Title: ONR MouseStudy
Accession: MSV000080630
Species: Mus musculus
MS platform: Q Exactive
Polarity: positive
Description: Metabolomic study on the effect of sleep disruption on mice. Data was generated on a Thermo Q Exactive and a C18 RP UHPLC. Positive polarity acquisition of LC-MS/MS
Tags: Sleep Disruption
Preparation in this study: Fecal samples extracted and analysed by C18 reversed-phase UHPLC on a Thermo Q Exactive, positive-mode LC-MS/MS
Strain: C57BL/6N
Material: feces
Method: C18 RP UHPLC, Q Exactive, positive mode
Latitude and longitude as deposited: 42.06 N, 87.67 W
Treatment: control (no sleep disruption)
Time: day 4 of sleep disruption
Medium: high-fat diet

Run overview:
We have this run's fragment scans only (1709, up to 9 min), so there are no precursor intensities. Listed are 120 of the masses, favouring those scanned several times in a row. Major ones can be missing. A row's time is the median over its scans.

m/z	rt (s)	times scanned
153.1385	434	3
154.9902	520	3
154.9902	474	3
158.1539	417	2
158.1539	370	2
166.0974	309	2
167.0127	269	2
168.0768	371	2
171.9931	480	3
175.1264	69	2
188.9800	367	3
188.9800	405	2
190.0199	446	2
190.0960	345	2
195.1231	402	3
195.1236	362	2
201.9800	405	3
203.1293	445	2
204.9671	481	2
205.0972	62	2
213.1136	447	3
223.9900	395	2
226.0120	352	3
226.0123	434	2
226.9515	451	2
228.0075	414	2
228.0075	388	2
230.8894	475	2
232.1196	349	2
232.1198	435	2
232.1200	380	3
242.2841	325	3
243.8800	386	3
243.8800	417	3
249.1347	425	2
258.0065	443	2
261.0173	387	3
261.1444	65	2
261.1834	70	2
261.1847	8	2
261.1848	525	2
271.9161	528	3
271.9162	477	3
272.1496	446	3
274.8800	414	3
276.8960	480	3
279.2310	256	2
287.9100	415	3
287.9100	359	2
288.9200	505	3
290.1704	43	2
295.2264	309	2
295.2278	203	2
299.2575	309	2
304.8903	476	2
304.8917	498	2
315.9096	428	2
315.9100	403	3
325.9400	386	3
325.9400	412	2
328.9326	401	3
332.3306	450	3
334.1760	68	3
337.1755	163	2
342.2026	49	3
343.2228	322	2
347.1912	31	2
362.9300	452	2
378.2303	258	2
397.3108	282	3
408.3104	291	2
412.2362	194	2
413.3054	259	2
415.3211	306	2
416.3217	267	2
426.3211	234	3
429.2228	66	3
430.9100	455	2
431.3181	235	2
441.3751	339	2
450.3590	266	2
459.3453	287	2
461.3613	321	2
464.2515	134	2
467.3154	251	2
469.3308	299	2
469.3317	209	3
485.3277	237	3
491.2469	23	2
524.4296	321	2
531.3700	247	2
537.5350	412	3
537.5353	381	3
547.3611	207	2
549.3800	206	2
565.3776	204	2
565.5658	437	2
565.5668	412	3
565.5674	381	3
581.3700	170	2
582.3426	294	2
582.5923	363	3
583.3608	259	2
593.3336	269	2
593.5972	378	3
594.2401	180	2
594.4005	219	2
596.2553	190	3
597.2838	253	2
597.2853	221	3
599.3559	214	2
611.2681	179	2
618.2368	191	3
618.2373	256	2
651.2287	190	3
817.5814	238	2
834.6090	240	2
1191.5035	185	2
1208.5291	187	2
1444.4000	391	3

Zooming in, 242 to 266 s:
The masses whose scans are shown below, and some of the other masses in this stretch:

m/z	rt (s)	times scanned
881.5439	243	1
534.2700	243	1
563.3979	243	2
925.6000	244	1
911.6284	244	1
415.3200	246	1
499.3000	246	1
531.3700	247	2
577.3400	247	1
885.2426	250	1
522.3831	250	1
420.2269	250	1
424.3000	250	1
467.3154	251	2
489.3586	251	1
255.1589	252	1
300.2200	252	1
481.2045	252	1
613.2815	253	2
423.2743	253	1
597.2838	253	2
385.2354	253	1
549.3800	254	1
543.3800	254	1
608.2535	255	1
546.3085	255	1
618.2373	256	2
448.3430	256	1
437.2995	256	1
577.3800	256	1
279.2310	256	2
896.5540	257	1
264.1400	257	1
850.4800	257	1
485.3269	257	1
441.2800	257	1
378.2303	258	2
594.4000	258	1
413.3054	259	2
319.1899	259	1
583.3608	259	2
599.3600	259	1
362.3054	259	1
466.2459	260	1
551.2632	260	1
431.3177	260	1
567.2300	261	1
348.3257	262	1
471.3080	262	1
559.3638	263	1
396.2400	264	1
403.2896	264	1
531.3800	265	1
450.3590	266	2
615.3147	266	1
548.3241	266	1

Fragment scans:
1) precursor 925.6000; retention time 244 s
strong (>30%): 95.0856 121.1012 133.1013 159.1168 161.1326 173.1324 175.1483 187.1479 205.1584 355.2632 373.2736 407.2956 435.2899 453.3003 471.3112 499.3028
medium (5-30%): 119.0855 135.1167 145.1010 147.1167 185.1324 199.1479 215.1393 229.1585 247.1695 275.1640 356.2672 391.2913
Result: Low-mass fragments fit 173.1324 C13H17+, 161.1326 C12H17+, 159.1168 C12H15+, 147.1167 C11H15+, 145.1010 C11H13+, 135.1167 C10H15+, 133.1013 C10H13+, 121.1012 C9H13+, 119.0855 C9H11+, 95.0856 C7H11+.

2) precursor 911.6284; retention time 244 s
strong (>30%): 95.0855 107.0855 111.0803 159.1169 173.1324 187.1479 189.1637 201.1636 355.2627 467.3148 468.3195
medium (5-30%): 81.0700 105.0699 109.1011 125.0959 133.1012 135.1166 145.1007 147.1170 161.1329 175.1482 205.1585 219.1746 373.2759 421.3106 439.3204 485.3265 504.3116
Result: Low-mass fragments fit 173.1324 C13H17+, 161.1329 C12H17+, 159.1169 C12H15+, 147.1170 C11H15+, 145.1007 C11H13+, 135.1166 C10H15+, 133.1012 C10H13+, 109.1011 C8H13+, 107.0855 C8H11+, 105.0699 C8H9+, 95.0855 C7H11+, 81.0700 C6H9+.

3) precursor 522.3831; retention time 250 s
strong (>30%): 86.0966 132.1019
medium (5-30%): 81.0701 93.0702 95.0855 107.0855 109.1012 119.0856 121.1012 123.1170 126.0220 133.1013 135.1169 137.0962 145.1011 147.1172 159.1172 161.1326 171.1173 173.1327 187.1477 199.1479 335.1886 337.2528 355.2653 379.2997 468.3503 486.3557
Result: C30H52NO6+; most likely C30H51NO6 as [M+H]+. No structure assigned. (p = 0.94).
Structure candidates for C30H51NO6 [M+H]+, most likely first:
- CC(C)CC(NC(=O)CCC(C)C1CCC2C3C(O)C(O)C4CC(O)CCC4(C)C3CCC12C)C(=O)O (in silico) 0.20
- Ile/Leu-gMCA, CCC(C)C(NC(=O)CCC(C)C1CCC2C3C(O)C(O)C4CC(O)CCC4(C)C3CCC12C)C(=O)O (in silico) 0.03
- none of these 0.77
Fragment ions:
- 81.0701 C6H9+
- 86.0966 C5H12N+
- 93.0702 C7H9+
- 95.0855 C7H11+
- 107.0855 C8H11+
- 109.1012 C8H13+
- 119.0856 C9H11+
- 121.1012 C9H13+
- 123.1170 C9H15+
- 132.1019 C6H14NO2+
- 133.1013 C10H13+
- 135.1169 C10H15+
- 137.0962 C9H13O+
- 145.1011 C11H13+
- 147.1172 C11H15+
- 159.1172 C12H15+
- 161.1326 C12H17+
- 171.1173 C13H15+
- 173.1327 C13H17+
- 187.1477 C14H19+
- 199.1479 C15H19+
- 379.2997 C27H39O+
- 468.3503 C30H46NO3+ (3 H2O lost)
- 486.3557 C30H48NO4+ (2 H2O lost)

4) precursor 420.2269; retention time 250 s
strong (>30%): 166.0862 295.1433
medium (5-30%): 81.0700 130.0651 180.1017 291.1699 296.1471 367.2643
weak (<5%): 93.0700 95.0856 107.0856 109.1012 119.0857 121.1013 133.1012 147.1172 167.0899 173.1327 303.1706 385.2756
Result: C25H30N3O3+; most likely C25H29N3O3 as [M+H]+. No structure assigned. (p = 0.80).
Fragment ions:
- 81.0700 C6H9+
- 95.0856 C7H11+
- 109.1012 C8H13+
- 130.0651 C9H8N+
- 166.0862 C9H12NO2+
- 180.1017 C10H14NO2+
- 291.1699 C16H23N2O3+
- 295.1433 C18H19N2O2+
- 303.1706 C17H23N2O3+

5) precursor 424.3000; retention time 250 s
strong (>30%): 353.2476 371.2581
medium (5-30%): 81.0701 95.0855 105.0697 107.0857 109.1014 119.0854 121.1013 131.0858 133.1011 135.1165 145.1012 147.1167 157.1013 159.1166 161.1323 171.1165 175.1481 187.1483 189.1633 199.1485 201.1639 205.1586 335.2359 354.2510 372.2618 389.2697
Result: Low-mass fragments fit 171.1165 C13H15+, 161.1323 C12H17+, 159.1166 C12H15+, 157.1013 C12H13+, 147.1167 C11H15+, 145.1012 C11H13+, 135.1165 C10H15+, 133.1011 C10H13+, 131.0858 C10H11+, 121.1013 C9H13+, 119.0854 C9H11+, 109.1014 C8H13+, 107.0857 C8H11+, 105.0697 C8H9+, 95.0855 C7H11+, 81.0701 C6H9+.

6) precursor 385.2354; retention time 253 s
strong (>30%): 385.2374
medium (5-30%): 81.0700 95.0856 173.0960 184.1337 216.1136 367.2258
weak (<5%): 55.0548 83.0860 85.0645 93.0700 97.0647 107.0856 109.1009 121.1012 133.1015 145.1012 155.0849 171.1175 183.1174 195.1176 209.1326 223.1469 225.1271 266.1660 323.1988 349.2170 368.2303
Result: The ion is C24H33O4+. (p = 0.99).
Fragment ions:
- 55.0548 C4H7+
- 81.0700 C6H9+
- 83.0860 C6H11+
- 85.0645 C5H9O+
- 93.0700 C7H9+
- 95.0856 C7H11+
- 97.0647 C6H9O+
- 107.0856 C8H11+
- 109.1009 C8H13+
- 121.1012 C9H13+
- 133.1015 C10H13+
- 145.1012 C11H13+
- 155.0849 C12H11+
- 171.1175 C13H15+
- 173.0960 C12H13O+
- 183.1174 C14H15+
- 195.1176 C15H15+
- 209.1326 C16H17+
- 216.1136 C14H16O2+•
- 223.1469 C17H19+
- 225.1271 C16H17O+
- 266.1660 C19H22O+•
- 323.1988 C22H27O2+ (C2H6O2 lost)
- 349.2170 C24H29O2+ (2 H2O lost)
- 367.2258 C24H31O3+ (H2O lost)
- 385.2374 precursor

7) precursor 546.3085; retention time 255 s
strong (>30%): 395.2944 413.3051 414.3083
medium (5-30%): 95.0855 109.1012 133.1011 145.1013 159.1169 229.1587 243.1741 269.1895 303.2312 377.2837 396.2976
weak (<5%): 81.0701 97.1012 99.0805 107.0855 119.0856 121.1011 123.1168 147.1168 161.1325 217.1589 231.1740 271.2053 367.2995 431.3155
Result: Best ion formula, uncertain: C27H48NO8S+.

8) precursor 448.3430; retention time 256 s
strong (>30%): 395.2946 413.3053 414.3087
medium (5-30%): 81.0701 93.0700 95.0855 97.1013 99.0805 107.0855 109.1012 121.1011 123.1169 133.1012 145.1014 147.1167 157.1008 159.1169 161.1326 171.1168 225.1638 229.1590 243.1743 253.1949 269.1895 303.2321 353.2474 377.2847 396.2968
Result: [M+NH4]+ of C27H42O4; a weak lead is CC(CCCC(C)C1CCC2C3C(O)CC4=CC(=O)CCC4(C)C3CCC12C)C(=O)O or something close to it. (p = 0.58). Class: Steroids and steroid derivatives.
Structure candidates for C27H42O4 [M+NH4]+, most likely first:
- CC(CCCC(C)C1CCC2C3C(O)CC4=CC(=O)CCC4(C)C3CCC12C)C(=O)O 0.28
- none of these 0.72
Fragment ions:
- 81.0701 C6H9+
- 93.0700 C7H9+
- 95.0855 C7H11+
- 97.1013 C7H13+
- 99.0805 C6H11O+
- 107.0855 C8H11+
- 109.1012 C8H13+
- 121.1011 C9H13+
- 123.1169 C9H15+
- 133.1012 C10H13+
- 145.1014 C11H13+
- 147.1167 C11H15+
- 157.1008 C12H13+
- 159.1169 C12H15+
- 161.1326 C12H17+
- 171.1168 C13H15+
- 225.1638 C17H21+
- 229.1590 C16H21O+
- 243.1743 C17H23O+
- 303.2321 C20H31O2+
- 353.2474 C24H33O2+
- 377.2847 C27H37O+
- 395.2946 C27H39O2+ (2 H2O + NH3 lost)
- 413.3053 C27H41O3+ (H2O + NH3 lost)

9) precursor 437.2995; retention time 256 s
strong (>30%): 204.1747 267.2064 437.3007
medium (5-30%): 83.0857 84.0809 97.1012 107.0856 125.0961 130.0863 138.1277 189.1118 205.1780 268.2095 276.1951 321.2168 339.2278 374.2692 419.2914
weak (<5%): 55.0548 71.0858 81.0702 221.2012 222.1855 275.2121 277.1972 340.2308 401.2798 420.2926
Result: Best ion formula, uncertain: C24H41N2O5+. (p = 0.64).
Fragment ions:
- 55.0548 C4H7+
- 71.0858 C5H11+
- 83.0857 C6H11+
- 84.0809 C5H10N+
- 97.1012 C7H13+
- 107.0856 C8H11+
- 125.0961 C8H13O+
- 130.0863 C6H12NO2+
- 138.1277 C9H16N+
- 189.1118 C9H17O4+
- 204.1747 C14H22N+
- 221.2012 C14H25N2+
- 267.2064 C15H27N2O2+
- 276.1951 C17H26NO2+
- 321.2168 C18H29N2O3+
- 339.2278 C18H31N2O4+ (C6H10O lost)
- 374.2692 C23H36NO3+ (CH5NO2 lost)
- 419.2914 C24H39N2O4+ (H2O lost)
- 437.3007 precursor

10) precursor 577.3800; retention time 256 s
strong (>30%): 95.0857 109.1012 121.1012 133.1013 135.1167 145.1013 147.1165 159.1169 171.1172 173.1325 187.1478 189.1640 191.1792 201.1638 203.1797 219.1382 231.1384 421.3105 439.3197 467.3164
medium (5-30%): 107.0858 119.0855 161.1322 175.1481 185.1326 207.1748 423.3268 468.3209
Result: Low-mass fragments fit 173.1325 C13H17+, 171.1172 C13H15+, 161.1322 C12H17+, 159.1169 C12H15+, 147.1165 C11H15+, 145.1013 C11H13+, 135.1167 C10H15+, 133.1013 C10H13+, 121.1012 C9H13+, 119.0855 C9H11+, 109.1012 C8H13+, 107.0858 C8H11+, 95.0857 C7H11+.

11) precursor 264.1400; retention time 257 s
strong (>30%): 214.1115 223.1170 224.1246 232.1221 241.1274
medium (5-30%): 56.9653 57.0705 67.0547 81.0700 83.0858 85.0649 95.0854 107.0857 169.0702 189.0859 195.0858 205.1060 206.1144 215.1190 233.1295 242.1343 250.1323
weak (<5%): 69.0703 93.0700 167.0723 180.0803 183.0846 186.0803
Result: Low-mass fragments fit 107.0857 C8H11+, 95.0854 C7H11+, 83.0858 C6H11+, 81.0700 C6H9+, 67.0547 C5H7+, 57.0705 C4H9+.

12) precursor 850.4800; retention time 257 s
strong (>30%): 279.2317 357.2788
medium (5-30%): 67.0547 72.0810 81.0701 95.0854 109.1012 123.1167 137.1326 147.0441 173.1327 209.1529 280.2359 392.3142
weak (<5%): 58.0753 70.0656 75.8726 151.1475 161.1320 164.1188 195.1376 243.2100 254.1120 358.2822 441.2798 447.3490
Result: Low-mass fragments fit 173.1327 C13H17+, 137.1326 C10H17+, 123.1167 C9H15+, 109.1012 C8H13+, 95.0854 C7H11+, 81.0701 C6H9+, 72.0810 C4H10N+, 67.0547 C5H7+.

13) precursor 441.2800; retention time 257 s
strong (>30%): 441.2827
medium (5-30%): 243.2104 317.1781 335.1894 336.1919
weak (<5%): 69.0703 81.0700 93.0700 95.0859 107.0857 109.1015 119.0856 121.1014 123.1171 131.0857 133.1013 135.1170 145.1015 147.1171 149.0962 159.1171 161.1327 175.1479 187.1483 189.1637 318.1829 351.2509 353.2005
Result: Low-mass fragments fit 161.1327 C12H17+, 159.1171 C12H15+, 147.1171 C11H15+, 145.1015 C11H13+, 135.1170 C10H15+, 133.1013 C10H13+, 131.0857 C10H11+, 123.1171 C9H15+, 121.1014 C9H13+, 119.0856 C9H11+, 109.1015 C8H13+, 107.0857 C8H11+, 95.0859 C7H11+, 93.0700 C7H9+, 81.0700 C6H9+, 69.0703 C5H9+.

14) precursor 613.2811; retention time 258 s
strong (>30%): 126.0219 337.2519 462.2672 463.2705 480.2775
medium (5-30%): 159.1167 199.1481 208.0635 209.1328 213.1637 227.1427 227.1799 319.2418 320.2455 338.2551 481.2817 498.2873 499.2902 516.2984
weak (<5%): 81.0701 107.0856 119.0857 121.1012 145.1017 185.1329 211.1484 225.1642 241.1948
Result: [M+NH4]+ of C26H45NO10S2; a weak lead is 3-Sulfocholyltaurine, CC(CCC(=O)NCCS(=O)(=O)O)C1CCC2C3C(O)CC4CC(OS(=O)(=O)O)CCC4(C)C3CC(O)C12C or something close to it. (p = 0.52). Class: Steroids and steroid derivatives.
Structure candidates for C26H45NO10S2 [M+NH4]+, most likely first:
- 3-Sulfocholyltaurine, CC(CCC(=O)NCCS(=O)(=O)O)C1CCC2C3C(O)CC4CC(OS(=O)(=O)O)CCC4(C)C3CC(O)C12C 0.28
- CC(CCC(=O)NCCS(=O)(=O)O)C1CCC2C3C(OS(=O)(=O)O)CC4CC(O)CCC4(C)C3CC(O)C12C 0.14
- CC(CCC(=O)NCCS(=O)(=O)O)C1CCC2C3C(O)CC4CC(O)CCC4(C)C3CC(OS(=O)(=O)O)C12C (in silico) 0.03
- none of these 0.55
Fragment ions:
- 81.0701 C6H9+
- 107.0856 C8H11+
- 119.0857 C9H11+
- 126.0219 C2H8NO3S+
- 159.1167 C12H15+
- 185.1329 C14H17+
- 199.1481 C15H19+
- 208.0635 C7H14NO4S+
- 211.1484 C16H19+
- 213.1637 C16H21+
- 227.1427 C16H19O+
- 227.1799 C17H23+
- 480.2775 C22H42NO10+
- 516.2984 C26H46NO7S+ (H3NO3S lost)

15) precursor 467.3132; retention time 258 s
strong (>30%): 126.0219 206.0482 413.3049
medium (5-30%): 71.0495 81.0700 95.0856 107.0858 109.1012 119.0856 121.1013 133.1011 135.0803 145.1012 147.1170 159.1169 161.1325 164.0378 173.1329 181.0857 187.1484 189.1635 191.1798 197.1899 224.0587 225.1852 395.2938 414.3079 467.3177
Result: Best ion formula, uncertain: C30H43O4+. A better scan would help confirm this. (p = 0.83).
Fragment ions:
- 71.0495 C4H7O+
- 81.0700 C6H9+
- 95.0856 C7H11+
- 107.0858 C8H11+
- 109.1012 C8H13+
- 119.0856 C9H11+
- 121.1013 C9H13+
- 133.1011 C10H13+
- 135.0803 C9H11O+
- 145.1012 C11H13+
- 147.1170 C11H15+
- 159.1169 C12H15+
- 161.1325 C12H17+
- 173.1329 C13H17+
- 181.0857 C10H13O3+
- 187.1484 C14H19+
- 189.1635 C14H21+
- 191.1798 C14H23+
- 197.1899 C13H25O+
- 225.1852 C14H25O2+
- 395.2938 C27H39O2+ (C3H4O2 lost)
- 413.3049 C27H41O3+ (C3H2O lost)
- 467.3177 precursor

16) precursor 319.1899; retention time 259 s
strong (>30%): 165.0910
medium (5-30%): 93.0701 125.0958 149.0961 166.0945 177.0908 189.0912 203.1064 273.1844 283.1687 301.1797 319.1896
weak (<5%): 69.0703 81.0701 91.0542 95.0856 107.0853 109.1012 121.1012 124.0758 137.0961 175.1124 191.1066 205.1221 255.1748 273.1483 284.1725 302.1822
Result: The ion is C19H27O4+. (p = 1.00).
Fragment ions:
- 93.0701 C7H9+
- 107.0853 C8H11+
- 125.0958 C8H13O+
- 137.0961 C9H13O+
- 149.0961 C10H13O+
- 165.0910 C10H13O2+
- 177.0908 C11H13O2+
- 189.0912 C12H13O2+
- 191.1066 C12H15O2+
- 203.1064 C13H15O2+
- 205.1221 C13H17O2+
- 273.1483 C17H21O3+ (C2H6O lost)
- 273.1844 C18H25O2+ (CH2O2 lost)
- 283.1687 C19H23O2+ (2 H2O lost)
- 301.1797 C19H25O3+ (H2O lost)
- 319.1896 precursor

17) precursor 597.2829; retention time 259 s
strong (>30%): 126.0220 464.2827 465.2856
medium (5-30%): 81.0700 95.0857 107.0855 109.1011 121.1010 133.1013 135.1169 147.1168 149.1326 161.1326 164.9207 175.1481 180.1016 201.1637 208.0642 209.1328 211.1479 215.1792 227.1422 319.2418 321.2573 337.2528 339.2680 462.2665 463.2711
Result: [M+NH4]+ of C26H45NO9S2; a weak lead is Taurochenodeoxycholic acid 3-sulfate, CC(CCC(=O)NCCS(=O)(=O)O)C1CCC2C3C(O)CC4CC(OS(=O)(=O)O)CCC4(C)C3CCC12C or something close to it. (p = 0.58).
Structure candidates for C26H45NO9S2 [M+NH4]+, most likely first:
- Taurochenodeoxycholic acid 3-sulfate, CC(CCC(=O)NCCS(=O)(=O)O)C1CCC2C3C(O)CC4CC(OS(=O)(=O)O)CCC4(C)C3CCC12C 0.18
- Taurochenodeoxycholic acid 7-sulfate, CC(CCC(=O)NCCS(=O)(=O)O)C1CCC2C3C(OS(=O)(=O)O)CC4CC(O)CCC4(C)C3CCC12C 0.04
- none of these 0.78
Fragment ions:
- 81.0700 C6H9+
- 95.0857 C7H11+
- 107.0855 C8H11+
- 109.1011 C8H13+
- 121.1010 C9H13+
- 126.0220 C2H8NO3S+
- 133.1013 C10H13+
- 135.1169 C10H15+
- 147.1168 C11H15+
- 149.1326 C11H17+
- 161.1326 C12H17+
- 175.1481 C13H19+
- 180.1016 C10H14NO2+
- 201.1637 C15H21+
- 208.0642 C7H14NO4S+
- 211.1479 C16H19+
- 215.1792 C16H23+
- 227.1422 C16H19O+
- 339.2680 C24H35O+
- 462.2665 C22H40NO9+
- 464.2827 C22H42NO9+

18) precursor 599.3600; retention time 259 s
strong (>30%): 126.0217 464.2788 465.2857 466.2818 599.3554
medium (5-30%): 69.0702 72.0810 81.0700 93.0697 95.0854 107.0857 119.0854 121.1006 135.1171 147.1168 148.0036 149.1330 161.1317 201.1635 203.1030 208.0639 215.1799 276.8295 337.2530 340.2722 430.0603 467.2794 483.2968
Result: Low-mass fragments fit 149.1330 C11H17+, 147.1168 C11H15+, 135.1171 C10H15+, 119.0854 C9H11+, 107.0857 C8H11+, 95.0854 C7H11+, 93.0697 C7H9+, 81.0700 C6H9+, 72.0810 C4H10N+, 69.0702 C5H9+.

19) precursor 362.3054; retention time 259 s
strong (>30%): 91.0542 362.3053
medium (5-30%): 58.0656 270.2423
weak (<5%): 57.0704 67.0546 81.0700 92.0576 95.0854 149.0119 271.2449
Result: [M]+ of C23H40NO2; probably C[N+](C)(CCCCCCCCCCCCCC(=O)O)Cc1ccccc1 or a near isomer. (p = 0.77). Class: Benzene and substituted derivatives.
Fragment ions:
- 58.0656 C3H8N+
- 91.0542 C7H7+
- 270.2423 C16H32NO2+ (C7H8 lost)
- 362.3053 precursor

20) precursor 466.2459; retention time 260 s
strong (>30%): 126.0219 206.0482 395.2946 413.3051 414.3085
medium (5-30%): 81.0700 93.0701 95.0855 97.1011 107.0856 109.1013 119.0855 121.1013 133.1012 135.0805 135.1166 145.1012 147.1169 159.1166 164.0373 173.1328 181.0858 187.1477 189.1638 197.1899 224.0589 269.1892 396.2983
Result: Low-mass fragments fit 173.1328 C13H17+, 159.1166 C12H15+, 147.1169 C11H15+, 145.1012 C11H13+, 135.1166 C10H15+, 133.1012 C10H13+, 121.1013 C9H13+, 119.0855 C9H11+, 109.1013 C8H13+, 107.0856 C8H11+, 97.1011 C7H13+, 95.0855 C7H11+, 93.0701 C7H9+, 81.0700 C6H9+.

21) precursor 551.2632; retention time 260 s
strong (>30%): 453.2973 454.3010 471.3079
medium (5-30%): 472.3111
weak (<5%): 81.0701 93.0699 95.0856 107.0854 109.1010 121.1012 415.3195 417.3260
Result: C27H44NaO8S+; most likely C27H44O8S as [M+Na]+. No structure assigned. (p = 0.92).
Fragment ions:
- 453.2973 C27H42NaO4+ (H2O4S lost)
- 471.3079 C27H44NaO5+ (SO3 lost)

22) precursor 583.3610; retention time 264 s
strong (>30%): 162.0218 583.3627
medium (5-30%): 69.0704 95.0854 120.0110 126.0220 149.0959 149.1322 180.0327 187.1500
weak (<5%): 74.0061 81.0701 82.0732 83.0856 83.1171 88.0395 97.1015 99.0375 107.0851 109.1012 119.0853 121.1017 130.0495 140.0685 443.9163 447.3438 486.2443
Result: Best ion formula, uncertain: C33H52NaO7+. This ion alone may not settle the call.

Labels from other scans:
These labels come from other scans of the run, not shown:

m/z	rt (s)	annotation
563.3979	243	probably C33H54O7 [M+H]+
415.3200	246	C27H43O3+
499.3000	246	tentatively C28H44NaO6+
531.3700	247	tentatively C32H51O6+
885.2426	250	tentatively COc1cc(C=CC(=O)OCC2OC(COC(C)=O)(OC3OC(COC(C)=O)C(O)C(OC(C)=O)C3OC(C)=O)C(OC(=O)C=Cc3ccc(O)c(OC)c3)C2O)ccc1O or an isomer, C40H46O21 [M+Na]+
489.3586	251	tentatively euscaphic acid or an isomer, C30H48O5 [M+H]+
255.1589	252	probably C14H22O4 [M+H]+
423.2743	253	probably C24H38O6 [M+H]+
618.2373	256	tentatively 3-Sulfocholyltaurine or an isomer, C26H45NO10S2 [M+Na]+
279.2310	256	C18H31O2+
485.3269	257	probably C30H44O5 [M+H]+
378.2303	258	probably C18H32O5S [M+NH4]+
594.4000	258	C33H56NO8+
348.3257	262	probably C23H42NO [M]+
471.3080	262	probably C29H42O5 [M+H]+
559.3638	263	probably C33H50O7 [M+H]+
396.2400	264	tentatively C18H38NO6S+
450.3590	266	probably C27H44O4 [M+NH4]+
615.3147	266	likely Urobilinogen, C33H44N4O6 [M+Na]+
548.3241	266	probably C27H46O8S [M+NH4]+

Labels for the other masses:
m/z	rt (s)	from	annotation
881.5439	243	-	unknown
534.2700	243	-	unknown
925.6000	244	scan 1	unknown
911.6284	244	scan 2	unknown
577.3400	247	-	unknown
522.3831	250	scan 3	probably C30H51NO6 [M+H]+
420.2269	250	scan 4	probably C25H29N3O3 [M+H]+
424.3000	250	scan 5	unknown
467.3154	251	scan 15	tentatively C30H43O4+
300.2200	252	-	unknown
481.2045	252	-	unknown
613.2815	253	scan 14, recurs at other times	tentatively 3-Sulfocholyltaurine or an isomer, C26H45NO10S2 [M+NH4]+ (perhaps background, or a peak's tail)
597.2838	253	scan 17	tentatively Taurochenodeoxycholic acid 3-sulfate or an isomer, C26H45NO9S2 [M+NH4]+
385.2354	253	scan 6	C24H33O4+
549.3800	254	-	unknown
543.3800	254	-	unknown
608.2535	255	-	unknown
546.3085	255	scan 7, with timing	probably [M+NH4]+ of the molecule that gives 551.2632 (C27H44O8S)
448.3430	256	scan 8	tentatively CC(CCCC(C)C1CCC2C3C(O)CC4=CC(=O)CCC4(C)C3CCC12C)C(=O)O or an isomer, C27H42O4 [M+NH4]+
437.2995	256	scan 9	tentatively C24H41N2O5+
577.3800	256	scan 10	unknown
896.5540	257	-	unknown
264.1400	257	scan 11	unknown
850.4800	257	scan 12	unknown
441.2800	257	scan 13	unknown
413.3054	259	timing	probably [M+H-H2O]+ of the molecule that gives 448.3430 (C27H42O4)
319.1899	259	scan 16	C19H27O4+
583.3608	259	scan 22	tentatively C33H52NaO7+
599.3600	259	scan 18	unknown
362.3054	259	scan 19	likely C[N+](C)(CCCCCCCCCCCCCC(=O)O)Cc1ccccc1 or an isomer, C23H40NO2 [M]+
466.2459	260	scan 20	unknown
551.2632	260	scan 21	probably C27H44O8S [M+Na]+
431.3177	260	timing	probably [M+H]+ of the molecule that gives 448.3430 (C27H42O4)
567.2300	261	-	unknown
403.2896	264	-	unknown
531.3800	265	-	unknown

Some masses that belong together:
- At 256 s, 3 masses probably come from one molecule, tentatively CC(CCCC(C)C1CCC2C3C(O)CC4=CC(=O)CCC4(C)C3CCC12C)C(=O)O or an isomer (C27H42O4): 448.3430 [M+NH4]+, 431.3177 [M+H]+ and 413.3054 [M+H-H2O]+.
- At 260 s, 2 masses probably come from one molecule, C27H44O8S: 551.2632 [M+Na]+ and 546.3085 [M+NH4]+.